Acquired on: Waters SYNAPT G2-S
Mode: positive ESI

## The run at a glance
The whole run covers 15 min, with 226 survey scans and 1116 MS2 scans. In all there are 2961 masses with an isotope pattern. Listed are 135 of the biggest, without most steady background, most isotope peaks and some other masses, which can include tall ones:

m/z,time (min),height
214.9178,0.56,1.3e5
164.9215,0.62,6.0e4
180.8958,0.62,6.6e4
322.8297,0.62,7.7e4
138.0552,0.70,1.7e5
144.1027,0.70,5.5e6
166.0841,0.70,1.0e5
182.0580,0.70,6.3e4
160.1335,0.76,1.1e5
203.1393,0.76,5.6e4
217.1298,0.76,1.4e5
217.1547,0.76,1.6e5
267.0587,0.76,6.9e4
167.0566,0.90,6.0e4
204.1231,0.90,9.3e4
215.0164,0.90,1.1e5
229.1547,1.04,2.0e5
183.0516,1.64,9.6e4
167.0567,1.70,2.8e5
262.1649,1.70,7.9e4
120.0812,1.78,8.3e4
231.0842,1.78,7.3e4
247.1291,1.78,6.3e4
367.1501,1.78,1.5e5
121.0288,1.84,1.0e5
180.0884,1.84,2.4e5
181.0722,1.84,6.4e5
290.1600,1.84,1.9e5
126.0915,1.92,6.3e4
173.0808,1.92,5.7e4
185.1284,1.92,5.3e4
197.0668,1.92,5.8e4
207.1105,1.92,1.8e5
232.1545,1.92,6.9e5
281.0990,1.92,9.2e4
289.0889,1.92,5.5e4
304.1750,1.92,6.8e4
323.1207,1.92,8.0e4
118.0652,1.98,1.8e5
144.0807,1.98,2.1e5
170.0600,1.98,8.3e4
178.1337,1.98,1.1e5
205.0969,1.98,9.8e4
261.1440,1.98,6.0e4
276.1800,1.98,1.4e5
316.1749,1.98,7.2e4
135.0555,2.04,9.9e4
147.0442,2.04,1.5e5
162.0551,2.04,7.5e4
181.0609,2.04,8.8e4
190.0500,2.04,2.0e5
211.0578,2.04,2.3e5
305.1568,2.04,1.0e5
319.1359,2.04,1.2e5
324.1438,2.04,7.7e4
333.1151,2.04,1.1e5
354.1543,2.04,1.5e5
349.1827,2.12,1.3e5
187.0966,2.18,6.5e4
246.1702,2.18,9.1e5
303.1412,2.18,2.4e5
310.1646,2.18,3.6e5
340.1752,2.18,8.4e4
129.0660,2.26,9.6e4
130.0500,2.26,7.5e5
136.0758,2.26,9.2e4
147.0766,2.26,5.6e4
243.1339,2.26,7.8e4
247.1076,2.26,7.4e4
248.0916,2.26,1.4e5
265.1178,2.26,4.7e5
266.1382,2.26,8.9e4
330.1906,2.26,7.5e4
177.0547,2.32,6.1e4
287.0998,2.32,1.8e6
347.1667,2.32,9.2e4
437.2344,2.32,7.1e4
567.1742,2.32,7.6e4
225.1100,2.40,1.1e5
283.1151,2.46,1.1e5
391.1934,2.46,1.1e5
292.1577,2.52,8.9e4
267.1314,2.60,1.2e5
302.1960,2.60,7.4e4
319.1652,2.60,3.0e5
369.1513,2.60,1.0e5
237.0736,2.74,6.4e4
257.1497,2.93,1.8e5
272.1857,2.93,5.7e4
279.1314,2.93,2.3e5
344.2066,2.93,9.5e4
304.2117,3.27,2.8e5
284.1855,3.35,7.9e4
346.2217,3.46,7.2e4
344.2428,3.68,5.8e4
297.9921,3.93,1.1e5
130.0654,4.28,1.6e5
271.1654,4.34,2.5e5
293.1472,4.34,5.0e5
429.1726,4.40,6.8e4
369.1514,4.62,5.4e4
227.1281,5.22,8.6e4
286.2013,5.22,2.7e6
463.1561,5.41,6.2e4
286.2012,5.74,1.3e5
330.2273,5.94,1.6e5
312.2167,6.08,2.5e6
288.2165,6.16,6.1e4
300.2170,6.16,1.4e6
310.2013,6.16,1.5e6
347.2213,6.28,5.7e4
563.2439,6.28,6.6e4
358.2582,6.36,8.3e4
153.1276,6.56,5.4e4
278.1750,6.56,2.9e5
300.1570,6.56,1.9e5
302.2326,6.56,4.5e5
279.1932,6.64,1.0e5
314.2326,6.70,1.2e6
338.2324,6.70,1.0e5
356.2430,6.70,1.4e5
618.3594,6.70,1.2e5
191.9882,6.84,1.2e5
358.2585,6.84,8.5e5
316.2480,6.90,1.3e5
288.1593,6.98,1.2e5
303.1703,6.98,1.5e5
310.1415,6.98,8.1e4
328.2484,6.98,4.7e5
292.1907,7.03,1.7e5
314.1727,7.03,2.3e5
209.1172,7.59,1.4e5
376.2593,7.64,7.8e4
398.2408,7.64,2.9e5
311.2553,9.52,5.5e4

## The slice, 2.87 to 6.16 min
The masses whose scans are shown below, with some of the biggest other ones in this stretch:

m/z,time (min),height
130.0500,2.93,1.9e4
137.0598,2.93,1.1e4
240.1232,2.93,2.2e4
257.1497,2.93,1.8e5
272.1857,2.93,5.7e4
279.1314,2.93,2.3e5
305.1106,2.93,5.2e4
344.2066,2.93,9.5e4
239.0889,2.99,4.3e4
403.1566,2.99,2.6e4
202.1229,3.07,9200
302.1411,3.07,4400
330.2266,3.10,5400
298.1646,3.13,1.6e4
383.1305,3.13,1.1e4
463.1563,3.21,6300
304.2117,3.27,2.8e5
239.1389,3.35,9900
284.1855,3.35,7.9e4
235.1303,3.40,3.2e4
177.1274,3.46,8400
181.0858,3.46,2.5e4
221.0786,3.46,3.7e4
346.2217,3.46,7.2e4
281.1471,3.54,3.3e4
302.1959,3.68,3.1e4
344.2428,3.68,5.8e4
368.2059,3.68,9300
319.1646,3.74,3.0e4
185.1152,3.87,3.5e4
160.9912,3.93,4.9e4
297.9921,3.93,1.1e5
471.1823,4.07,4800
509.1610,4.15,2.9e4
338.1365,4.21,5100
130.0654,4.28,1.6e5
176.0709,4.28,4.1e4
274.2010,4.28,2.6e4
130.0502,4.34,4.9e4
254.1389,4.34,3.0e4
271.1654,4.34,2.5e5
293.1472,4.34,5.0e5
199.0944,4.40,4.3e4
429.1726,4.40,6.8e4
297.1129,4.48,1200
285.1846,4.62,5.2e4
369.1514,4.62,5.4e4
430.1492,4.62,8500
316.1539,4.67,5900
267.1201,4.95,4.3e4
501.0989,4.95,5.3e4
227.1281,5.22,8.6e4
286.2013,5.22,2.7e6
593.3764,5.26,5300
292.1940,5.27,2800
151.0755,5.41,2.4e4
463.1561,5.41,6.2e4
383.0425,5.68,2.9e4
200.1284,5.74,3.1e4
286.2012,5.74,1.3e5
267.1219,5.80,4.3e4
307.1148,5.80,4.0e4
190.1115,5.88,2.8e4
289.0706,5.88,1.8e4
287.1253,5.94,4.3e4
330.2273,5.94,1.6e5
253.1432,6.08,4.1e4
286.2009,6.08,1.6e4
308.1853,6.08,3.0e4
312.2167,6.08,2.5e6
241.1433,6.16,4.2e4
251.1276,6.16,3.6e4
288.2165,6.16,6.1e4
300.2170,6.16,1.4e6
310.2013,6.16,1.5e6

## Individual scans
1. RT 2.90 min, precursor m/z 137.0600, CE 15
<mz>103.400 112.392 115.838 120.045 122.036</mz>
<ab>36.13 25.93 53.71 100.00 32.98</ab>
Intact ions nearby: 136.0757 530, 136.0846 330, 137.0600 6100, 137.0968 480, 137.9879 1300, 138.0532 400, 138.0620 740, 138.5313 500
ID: Best ion formula, uncertain: C8H9O2+. Possibly formed in the source. Some main peaks are unassigned, so the spectrum may be mixed.

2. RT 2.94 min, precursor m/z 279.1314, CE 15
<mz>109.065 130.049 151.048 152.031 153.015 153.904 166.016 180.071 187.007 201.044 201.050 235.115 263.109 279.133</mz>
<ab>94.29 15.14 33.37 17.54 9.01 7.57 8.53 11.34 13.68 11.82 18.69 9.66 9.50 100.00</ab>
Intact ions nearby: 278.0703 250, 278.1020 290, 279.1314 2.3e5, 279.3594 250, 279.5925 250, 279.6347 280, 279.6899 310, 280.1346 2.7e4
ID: Best ion formula, uncertain: C12H20N2NaO4+. This scan alone may not settle the call.
Assigned peaks: 279.133 = C12H20N2NaO4+ precursor | 153.015 = C5H6NaO4+ (C7H14N2 lost) | 152.031 = C5H7NNaO3+ (C7H13NO lost) | 151.048 = C5H8N2NaO2+ (C7H12O2 lost) | 109.065 = C7H9O+ (C5H11N2NaO3 lost)

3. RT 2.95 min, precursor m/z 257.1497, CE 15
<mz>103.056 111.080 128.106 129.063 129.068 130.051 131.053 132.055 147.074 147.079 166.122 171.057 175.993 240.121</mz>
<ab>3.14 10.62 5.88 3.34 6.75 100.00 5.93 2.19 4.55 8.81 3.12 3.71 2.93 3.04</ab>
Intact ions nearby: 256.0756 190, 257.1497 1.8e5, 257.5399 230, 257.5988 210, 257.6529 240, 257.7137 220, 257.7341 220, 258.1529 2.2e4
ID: Likely formula C12H20N2O4 ([M+H]+, ion C12H21N2O4+). Class: Carboxylic acids and derivatives.
Assigned peaks: 147.079 = C10H11O+ | 130.051 = C5H8NO3+ (C7H13NO lost) | 128.106 = C7H14NO+ (C5H7NO3 lost) | 111.080 = C7H11O+ (C5H10N2O3 lost)
Ranked candidates for C12H20N2O4 [M+H]+: C=CCCCCC(=O)NC(CCC(N)=O)C(=O)O (in silico), p=0.08 | N(2)-[(2E)-3-methylhex-2-enoyl]-glutamine, CCCC(C)=CC(=O)NC(CCC(N)=O)C(=O)O, p=0.03 | not listed, p=0.89

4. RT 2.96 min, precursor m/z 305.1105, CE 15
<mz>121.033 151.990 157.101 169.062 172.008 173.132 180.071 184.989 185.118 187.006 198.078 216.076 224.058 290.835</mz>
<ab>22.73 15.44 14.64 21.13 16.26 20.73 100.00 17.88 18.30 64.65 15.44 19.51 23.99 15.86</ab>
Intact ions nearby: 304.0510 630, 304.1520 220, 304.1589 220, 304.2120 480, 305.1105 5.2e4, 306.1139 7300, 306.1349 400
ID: No confident match or formula.

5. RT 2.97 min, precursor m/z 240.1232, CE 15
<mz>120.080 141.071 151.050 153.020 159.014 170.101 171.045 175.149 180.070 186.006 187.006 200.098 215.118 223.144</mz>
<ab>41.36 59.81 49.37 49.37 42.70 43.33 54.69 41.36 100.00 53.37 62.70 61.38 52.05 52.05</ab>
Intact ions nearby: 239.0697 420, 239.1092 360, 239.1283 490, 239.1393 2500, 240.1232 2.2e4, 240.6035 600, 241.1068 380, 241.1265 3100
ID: Elutes with scan 3, and together they fit one molecule, C12H20N2O4, as [M+H]+ there and [M+H-NH3]+ here. That would make the ion C12H18NO4+.

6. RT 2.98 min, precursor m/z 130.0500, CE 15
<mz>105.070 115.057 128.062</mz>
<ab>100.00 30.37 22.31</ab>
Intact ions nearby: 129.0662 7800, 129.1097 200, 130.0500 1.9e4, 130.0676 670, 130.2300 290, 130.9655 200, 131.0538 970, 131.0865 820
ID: Best ion formula, uncertain: C5H8NO3+. Possibly formed in the source. Some main peaks are unassigned, so the spectrum may be mixed.

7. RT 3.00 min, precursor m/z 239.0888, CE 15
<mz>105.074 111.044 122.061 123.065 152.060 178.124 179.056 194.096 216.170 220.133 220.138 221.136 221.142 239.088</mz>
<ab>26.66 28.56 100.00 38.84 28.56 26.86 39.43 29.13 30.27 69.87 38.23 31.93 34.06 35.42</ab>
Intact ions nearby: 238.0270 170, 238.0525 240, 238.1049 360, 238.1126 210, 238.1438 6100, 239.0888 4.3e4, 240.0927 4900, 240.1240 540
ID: Unknown.

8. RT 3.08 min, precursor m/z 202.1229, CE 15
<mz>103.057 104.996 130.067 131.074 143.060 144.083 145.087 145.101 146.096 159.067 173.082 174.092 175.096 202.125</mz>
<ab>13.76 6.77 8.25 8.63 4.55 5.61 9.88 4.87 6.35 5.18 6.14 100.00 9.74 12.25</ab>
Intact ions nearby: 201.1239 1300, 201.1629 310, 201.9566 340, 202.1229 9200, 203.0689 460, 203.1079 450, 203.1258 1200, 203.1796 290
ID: Likely formula C13H15NO ([M+H]+, ion C13H16NO+).
Assigned peaks: 202.125 = C13H16NO+ precursor | 174.092 = C11H12NO+ (C2H4 lost) | 146.096 = C10H12N+ (C3H4O lost) | 145.101 = C11H13+ (C2H3NO lost)
Ranked candidates for C13H15NO [M+H]+: 6-ethoxy-2,4-dimethylquinoline, CCOc1ccc2nc(C)cc(C)c2c1, p=0.20 | 6-ethoxy-2,3-dimethylquinoline, CCOc1ccc2nc(C)c(C)cc2c1, p=0.03 | not listed, p=0.77

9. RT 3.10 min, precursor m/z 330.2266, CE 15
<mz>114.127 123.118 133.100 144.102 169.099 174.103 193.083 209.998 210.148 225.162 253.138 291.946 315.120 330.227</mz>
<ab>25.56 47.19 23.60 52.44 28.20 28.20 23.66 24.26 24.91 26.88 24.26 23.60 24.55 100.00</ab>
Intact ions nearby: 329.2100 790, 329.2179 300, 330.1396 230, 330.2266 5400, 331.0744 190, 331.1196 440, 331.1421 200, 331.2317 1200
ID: Best ion formula, uncertain: C17H32NO5+. Another ion of the same compound would help confirm this. Some main peaks are unassigned, so the spectrum may be mixed.

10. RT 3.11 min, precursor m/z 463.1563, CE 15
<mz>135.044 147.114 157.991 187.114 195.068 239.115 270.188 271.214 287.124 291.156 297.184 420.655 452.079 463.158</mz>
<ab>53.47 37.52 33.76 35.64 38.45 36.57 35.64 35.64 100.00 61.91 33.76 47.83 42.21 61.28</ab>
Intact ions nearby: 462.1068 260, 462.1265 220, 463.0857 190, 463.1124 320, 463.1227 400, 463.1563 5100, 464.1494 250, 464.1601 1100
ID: Composition C21H28NaO10+; not identified further. This scan alone may not settle the call. Some main peaks are unassigned, so the spectrum may be mixed.

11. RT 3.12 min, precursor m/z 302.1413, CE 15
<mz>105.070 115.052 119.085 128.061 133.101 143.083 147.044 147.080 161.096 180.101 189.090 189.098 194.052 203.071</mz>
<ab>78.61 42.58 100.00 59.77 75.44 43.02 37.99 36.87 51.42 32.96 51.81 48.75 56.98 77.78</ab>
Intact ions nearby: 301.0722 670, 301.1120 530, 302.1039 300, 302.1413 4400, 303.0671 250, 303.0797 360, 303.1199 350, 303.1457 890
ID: Best ion formula, uncertain: C17H20NO4+. This scan alone may not settle the call.
Assigned peaks: 203.071 = C12H11O3+ (C5H9NO lost) | 189.090 = C12H13O2+ (C5H7NO2 lost) | 180.101 = C10H14NO2+ (C7H6O2 lost) | 161.096 = C11H13O+ (C6H7NO3 lost) | 147.080 = C10H11O+ (C7H9NO3 lost) | 147.044 = C9H7O2+ (C8H13NO2 lost) | 133.101 = C10H13+ (C7H7NO4 lost) | 119.085 = C9H11+ (C8H9NO4 lost) | 105.070 = C8H9+ (C9H11NO4 lost)

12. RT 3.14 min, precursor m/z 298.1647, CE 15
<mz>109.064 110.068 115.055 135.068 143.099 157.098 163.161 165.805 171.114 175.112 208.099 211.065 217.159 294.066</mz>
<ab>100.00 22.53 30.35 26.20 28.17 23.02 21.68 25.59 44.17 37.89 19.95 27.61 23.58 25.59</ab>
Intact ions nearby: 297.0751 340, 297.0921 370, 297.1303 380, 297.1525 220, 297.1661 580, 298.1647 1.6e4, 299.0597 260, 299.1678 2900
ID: Best ion formula, uncertain: C15H24NO5+. Some main peaks are unassigned, so the spectrum may be mixed.

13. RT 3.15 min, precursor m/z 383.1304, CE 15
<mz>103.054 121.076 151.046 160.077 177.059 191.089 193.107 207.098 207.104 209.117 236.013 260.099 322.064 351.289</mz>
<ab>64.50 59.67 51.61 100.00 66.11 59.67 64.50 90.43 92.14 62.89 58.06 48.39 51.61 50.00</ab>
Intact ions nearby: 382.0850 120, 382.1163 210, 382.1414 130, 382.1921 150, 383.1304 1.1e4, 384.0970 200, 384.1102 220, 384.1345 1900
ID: Best ion formula, uncertain: C16H24NaO9+. This spectrum alone may not be enough to confirm it. Some main peaks are unassigned, so the spectrum may be mixed.

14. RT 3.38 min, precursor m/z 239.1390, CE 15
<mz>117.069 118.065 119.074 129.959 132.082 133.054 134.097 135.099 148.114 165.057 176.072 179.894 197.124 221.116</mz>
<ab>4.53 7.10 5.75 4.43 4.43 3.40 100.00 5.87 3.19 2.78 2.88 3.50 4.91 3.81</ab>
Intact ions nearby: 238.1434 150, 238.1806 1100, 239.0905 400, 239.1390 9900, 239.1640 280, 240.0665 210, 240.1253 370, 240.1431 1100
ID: Likely formula C12H18N2O3 ([M+H]+, ion C12H19N2O3+). Class: Carboxylic acids and derivatives.
Assigned peaks: 134.097 = C9H12N+ (C3H7NO3 lost) | 132.082 = C9H10N+ (C3H9NO3 lost) | 118.065 = C8H8N+ (C4H11NO3 lost) | 117.069 = C9H9+ (C3H10N2O3 lost)
Ranked candidates for C12H18N2O3 [M+H]+: CC(=O)NC(CCCCn1cccc1)C(=O)O (in silico), p=0.21 | not listed, p=0.79

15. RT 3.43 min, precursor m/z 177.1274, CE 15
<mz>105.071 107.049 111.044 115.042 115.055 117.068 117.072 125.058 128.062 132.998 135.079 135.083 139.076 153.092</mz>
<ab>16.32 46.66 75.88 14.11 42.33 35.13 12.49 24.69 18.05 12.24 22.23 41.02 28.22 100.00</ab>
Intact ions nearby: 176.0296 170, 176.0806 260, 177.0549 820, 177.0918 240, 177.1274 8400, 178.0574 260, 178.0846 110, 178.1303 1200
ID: Best ion formula, uncertain: C12H17O+. Some main peaks are unassigned, so the spectrum may be mixed.

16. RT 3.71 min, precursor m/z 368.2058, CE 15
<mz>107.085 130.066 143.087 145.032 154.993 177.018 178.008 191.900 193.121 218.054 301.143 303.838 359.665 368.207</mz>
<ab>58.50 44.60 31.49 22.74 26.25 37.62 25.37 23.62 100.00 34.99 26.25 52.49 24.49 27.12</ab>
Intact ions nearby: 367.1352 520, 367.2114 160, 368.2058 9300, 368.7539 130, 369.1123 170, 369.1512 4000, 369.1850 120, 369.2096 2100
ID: Fragments with one fitting formula: 130.066 C9H8N+, 107.085 C8H11+.

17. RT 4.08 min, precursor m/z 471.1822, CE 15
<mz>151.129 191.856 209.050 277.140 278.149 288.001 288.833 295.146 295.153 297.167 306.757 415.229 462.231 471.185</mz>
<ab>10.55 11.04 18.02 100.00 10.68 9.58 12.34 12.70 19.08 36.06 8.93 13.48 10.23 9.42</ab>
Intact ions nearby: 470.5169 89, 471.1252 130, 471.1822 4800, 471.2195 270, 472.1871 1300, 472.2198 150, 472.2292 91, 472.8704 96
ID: Neutral losses: C6H8O6 to 295.153.

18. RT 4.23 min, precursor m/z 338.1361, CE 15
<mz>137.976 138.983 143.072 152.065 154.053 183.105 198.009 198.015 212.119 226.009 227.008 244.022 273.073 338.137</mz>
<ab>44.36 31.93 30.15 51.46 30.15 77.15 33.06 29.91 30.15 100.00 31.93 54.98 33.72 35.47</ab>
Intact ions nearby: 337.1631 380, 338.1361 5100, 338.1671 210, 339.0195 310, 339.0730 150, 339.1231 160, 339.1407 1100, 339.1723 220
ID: Unknown.

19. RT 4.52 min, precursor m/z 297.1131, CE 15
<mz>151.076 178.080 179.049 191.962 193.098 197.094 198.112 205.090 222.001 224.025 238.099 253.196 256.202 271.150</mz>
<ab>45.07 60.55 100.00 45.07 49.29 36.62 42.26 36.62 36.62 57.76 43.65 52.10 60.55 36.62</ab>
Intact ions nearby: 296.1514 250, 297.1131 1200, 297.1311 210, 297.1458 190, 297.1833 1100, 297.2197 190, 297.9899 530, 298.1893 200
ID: Composition C16H19ClN2Na+; not identified further. Another ion of the same compound would help confirm this. Some main peaks are unassigned, so the spectrum may be mixed. The spectrum may be mixed.

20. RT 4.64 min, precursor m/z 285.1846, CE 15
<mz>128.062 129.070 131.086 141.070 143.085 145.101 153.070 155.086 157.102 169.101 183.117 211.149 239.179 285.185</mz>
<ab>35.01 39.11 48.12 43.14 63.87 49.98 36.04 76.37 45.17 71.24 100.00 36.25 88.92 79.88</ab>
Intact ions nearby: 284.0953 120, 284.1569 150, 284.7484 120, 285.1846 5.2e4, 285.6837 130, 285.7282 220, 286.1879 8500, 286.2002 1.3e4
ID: Composition C19H25O2+; not identified further.
Assigned peaks: 285.185 = C19H25O2+ precursor | 239.179 = C18H23+ (CH2O2 lost) | 211.149 = C16H19+ (C3H6O2 lost) | 183.117 = C14H15+ (C5H10O2 lost) | 169.101 = C13H13+ (C6H12O2 lost) | 157.102 = C12H13+ (C7H12O2 lost) | 155.086 = C12H11+ (C7H14O2 lost) | 153.070 = C12H9+ (C7H16O2 lost) | 145.101 = C11H13+ (C8H12O2 lost) | 143.085 = C11H11+ (C8H14O2 lost) | 141.070 = C11H9+ (C8H16O2 lost) | 131.086 = C10H11+ (C9H14O2 lost) | 129.070 = C10H9+ (C9H16O2 lost)

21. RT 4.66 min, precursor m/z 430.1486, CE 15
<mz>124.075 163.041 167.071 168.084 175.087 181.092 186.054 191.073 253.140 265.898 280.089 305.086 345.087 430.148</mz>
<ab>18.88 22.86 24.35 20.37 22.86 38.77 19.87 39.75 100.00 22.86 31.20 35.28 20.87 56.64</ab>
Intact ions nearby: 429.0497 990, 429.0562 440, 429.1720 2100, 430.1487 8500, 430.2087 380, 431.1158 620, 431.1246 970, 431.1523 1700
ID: No confident match or formula.

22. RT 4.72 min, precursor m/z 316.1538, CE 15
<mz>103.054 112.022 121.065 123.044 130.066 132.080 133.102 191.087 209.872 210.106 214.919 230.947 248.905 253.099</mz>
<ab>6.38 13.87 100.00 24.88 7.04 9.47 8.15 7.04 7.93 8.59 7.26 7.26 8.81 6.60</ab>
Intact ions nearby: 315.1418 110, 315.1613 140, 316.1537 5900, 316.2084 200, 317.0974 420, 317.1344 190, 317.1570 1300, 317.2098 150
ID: Best ion formula, uncertain: C18H22NO4+.
Assigned peaks: 191.087 = C15H11+ | 133.102 = C10H13+ (C8H9NO4 lost) | 132.080 = C9H10N+ (C9H12O4 lost) | 130.066 = C9H8N+ (C9H14O4 lost) | 123.044 = C7H7O2+ (C11H15NO2 lost) | 121.065 = C8H9O+ (C10H13NO3 lost) | 103.054 = C8H7+

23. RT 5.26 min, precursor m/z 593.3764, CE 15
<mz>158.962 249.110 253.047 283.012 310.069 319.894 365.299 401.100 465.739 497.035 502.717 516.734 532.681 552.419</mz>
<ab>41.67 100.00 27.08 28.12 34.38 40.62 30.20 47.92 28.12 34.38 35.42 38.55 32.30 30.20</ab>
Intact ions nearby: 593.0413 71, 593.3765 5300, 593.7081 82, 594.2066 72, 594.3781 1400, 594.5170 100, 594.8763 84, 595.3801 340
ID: Composition C30H54N2NaO8+; not identified further. Another ion of the same compound would help confirm this. Some main peaks are unassigned, so the spectrum may be mixed.

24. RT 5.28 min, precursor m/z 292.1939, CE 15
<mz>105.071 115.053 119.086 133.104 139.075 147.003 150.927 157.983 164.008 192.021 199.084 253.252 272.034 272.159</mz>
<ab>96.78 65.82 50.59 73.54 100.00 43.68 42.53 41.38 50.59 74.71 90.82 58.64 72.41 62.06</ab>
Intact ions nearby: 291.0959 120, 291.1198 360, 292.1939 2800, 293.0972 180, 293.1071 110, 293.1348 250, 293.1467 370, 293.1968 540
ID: Fragments with one fitting formula: 119.086 C9H11+.

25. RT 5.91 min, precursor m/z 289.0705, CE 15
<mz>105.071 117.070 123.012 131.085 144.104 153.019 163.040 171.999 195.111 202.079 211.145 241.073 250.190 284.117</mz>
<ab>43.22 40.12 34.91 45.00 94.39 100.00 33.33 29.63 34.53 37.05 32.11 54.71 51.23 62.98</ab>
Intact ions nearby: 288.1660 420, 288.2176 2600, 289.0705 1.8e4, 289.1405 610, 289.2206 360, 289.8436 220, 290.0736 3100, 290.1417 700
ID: Best ion formula, uncertain: C15H13O6+. Some main peaks are unassigned, so the spectrum may be mixed.

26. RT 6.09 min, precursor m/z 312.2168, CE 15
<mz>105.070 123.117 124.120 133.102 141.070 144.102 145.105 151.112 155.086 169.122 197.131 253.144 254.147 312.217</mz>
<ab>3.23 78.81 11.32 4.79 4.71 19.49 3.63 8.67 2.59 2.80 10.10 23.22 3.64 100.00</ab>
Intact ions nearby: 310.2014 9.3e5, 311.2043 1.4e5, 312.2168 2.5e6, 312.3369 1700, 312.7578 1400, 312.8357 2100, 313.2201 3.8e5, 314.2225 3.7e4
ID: Composition C17H30NO4+; not identified further.
Assigned peaks: 312.217 = C17H30NO4+ precursor | 253.144 = C14H21O4+ (C3H9N lost) | 197.131 = C15H17+ | 151.112 = C10H15O+ (C7H15NO3 lost) | 144.102 = C7H14NO2+ (C10H16O2 lost) | 141.070 = C11H9+ | 133.102 = C10H13+ (C7H17NO4 lost) | 123.117 = C9H15+ (C8H15NO4 lost) | 105.070 = C8H9+
Ranked candidates for C17H29NO4 [M+H]+: CC(C)=CCCC(C)=CC(=O)OC(CC(=O)[O-])C[N+](C)(C)C, p=0.23 | not listed, p=0.77

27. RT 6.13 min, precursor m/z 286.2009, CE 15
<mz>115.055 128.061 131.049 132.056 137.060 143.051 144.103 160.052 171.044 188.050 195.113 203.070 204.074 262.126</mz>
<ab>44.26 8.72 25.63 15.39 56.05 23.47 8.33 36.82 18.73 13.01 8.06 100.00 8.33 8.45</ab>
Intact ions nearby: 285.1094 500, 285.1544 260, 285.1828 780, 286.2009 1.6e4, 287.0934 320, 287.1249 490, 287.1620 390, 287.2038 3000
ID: Fragments with one fitting formula: 144.103 C7H14NO2+.

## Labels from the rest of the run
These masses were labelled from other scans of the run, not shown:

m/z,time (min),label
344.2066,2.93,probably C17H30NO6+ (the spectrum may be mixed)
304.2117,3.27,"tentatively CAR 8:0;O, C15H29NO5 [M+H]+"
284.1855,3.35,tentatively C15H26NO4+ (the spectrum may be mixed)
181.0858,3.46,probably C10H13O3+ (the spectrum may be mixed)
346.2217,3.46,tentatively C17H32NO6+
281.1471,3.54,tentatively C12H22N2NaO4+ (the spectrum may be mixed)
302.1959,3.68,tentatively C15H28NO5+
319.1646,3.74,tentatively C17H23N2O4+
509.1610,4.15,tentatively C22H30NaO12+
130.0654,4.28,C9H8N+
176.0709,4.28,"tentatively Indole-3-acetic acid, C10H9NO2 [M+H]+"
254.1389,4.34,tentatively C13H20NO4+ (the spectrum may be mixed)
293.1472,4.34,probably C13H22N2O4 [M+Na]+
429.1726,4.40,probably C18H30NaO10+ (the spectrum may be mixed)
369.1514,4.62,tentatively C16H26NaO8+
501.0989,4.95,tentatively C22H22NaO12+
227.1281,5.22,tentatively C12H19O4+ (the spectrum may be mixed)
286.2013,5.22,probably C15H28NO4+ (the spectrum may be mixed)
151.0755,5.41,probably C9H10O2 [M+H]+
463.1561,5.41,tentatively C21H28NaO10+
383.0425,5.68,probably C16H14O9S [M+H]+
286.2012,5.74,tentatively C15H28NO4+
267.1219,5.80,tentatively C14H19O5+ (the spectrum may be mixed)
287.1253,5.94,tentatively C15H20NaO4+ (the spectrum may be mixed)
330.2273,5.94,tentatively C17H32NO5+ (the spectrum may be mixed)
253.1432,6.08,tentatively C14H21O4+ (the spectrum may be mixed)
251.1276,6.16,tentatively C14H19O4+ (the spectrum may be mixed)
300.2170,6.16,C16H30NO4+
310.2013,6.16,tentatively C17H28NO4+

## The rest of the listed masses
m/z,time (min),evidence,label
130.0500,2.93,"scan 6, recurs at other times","tentatively C5H8NO3+ (the spectrum may be mixed) (perhaps background, or a peak's tail)"
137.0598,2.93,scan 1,tentatively C8H9O2+ (the spectrum may be mixed)
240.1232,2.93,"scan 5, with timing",probably [M+H-NH3]+ of the molecule that gives 257.1497 (C12H20N2O4)
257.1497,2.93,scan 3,probably C12H20N2O4 [M+H]+
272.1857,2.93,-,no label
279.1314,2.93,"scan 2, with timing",probably [M+Na]+ of the molecule that gives 257.1497 (C12H20N2O4)
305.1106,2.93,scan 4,no label
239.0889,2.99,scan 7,no label
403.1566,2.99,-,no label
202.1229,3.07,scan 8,probably C13H15NO [M+H]+
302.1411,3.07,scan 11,tentatively C17H20NO4+
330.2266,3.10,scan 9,tentatively C17H32NO5+ (the spectrum may be mixed)
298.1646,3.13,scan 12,tentatively C15H24NO5+ (the spectrum may be mixed)
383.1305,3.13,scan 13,tentatively C16H24NaO9+ (the spectrum may be mixed)
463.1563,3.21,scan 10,probably C21H28NaO10+ (the spectrum may be mixed)
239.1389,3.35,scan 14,probably C12H18N2O3 [M+H]+
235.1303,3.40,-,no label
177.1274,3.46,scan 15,tentatively C12H17O+ (the spectrum may be mixed)
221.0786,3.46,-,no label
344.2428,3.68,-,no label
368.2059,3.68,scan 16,no label
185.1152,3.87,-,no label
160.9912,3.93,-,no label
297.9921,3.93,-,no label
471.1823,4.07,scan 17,no label
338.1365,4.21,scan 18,no label
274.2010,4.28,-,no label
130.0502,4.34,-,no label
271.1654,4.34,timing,probably [M+H]+ of the molecule that gives 293.1472 (C13H22N2O4)
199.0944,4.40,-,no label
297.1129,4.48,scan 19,probably C16H19ClN2Na+ (the spectrum may be mixed)
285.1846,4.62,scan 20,C19H25O2+
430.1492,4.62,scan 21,no label
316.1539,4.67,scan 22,tentatively C18H22NO4+
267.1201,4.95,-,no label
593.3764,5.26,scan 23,probably C30H54N2NaO8+ (the spectrum may be mixed)
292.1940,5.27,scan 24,no label
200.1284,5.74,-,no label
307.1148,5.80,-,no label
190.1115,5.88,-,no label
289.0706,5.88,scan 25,tentatively C15H13O6+ (the spectrum may be mixed)
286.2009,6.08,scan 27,no label
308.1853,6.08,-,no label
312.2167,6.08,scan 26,C17H30NO4+
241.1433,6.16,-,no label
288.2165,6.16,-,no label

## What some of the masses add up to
- At 2.93 min, 3 masses probably come from one molecule, C12H20N2O4: 257.1497 [M+H]+, 279.1314 [M+Na]+ and 240.1232 [M+H-NH3]+.
- At 4.34 min, 2 masses probably come from one molecule, C13H22N2O4: 293.1472 [M+Na]+ and 271.1654 [M+H]+.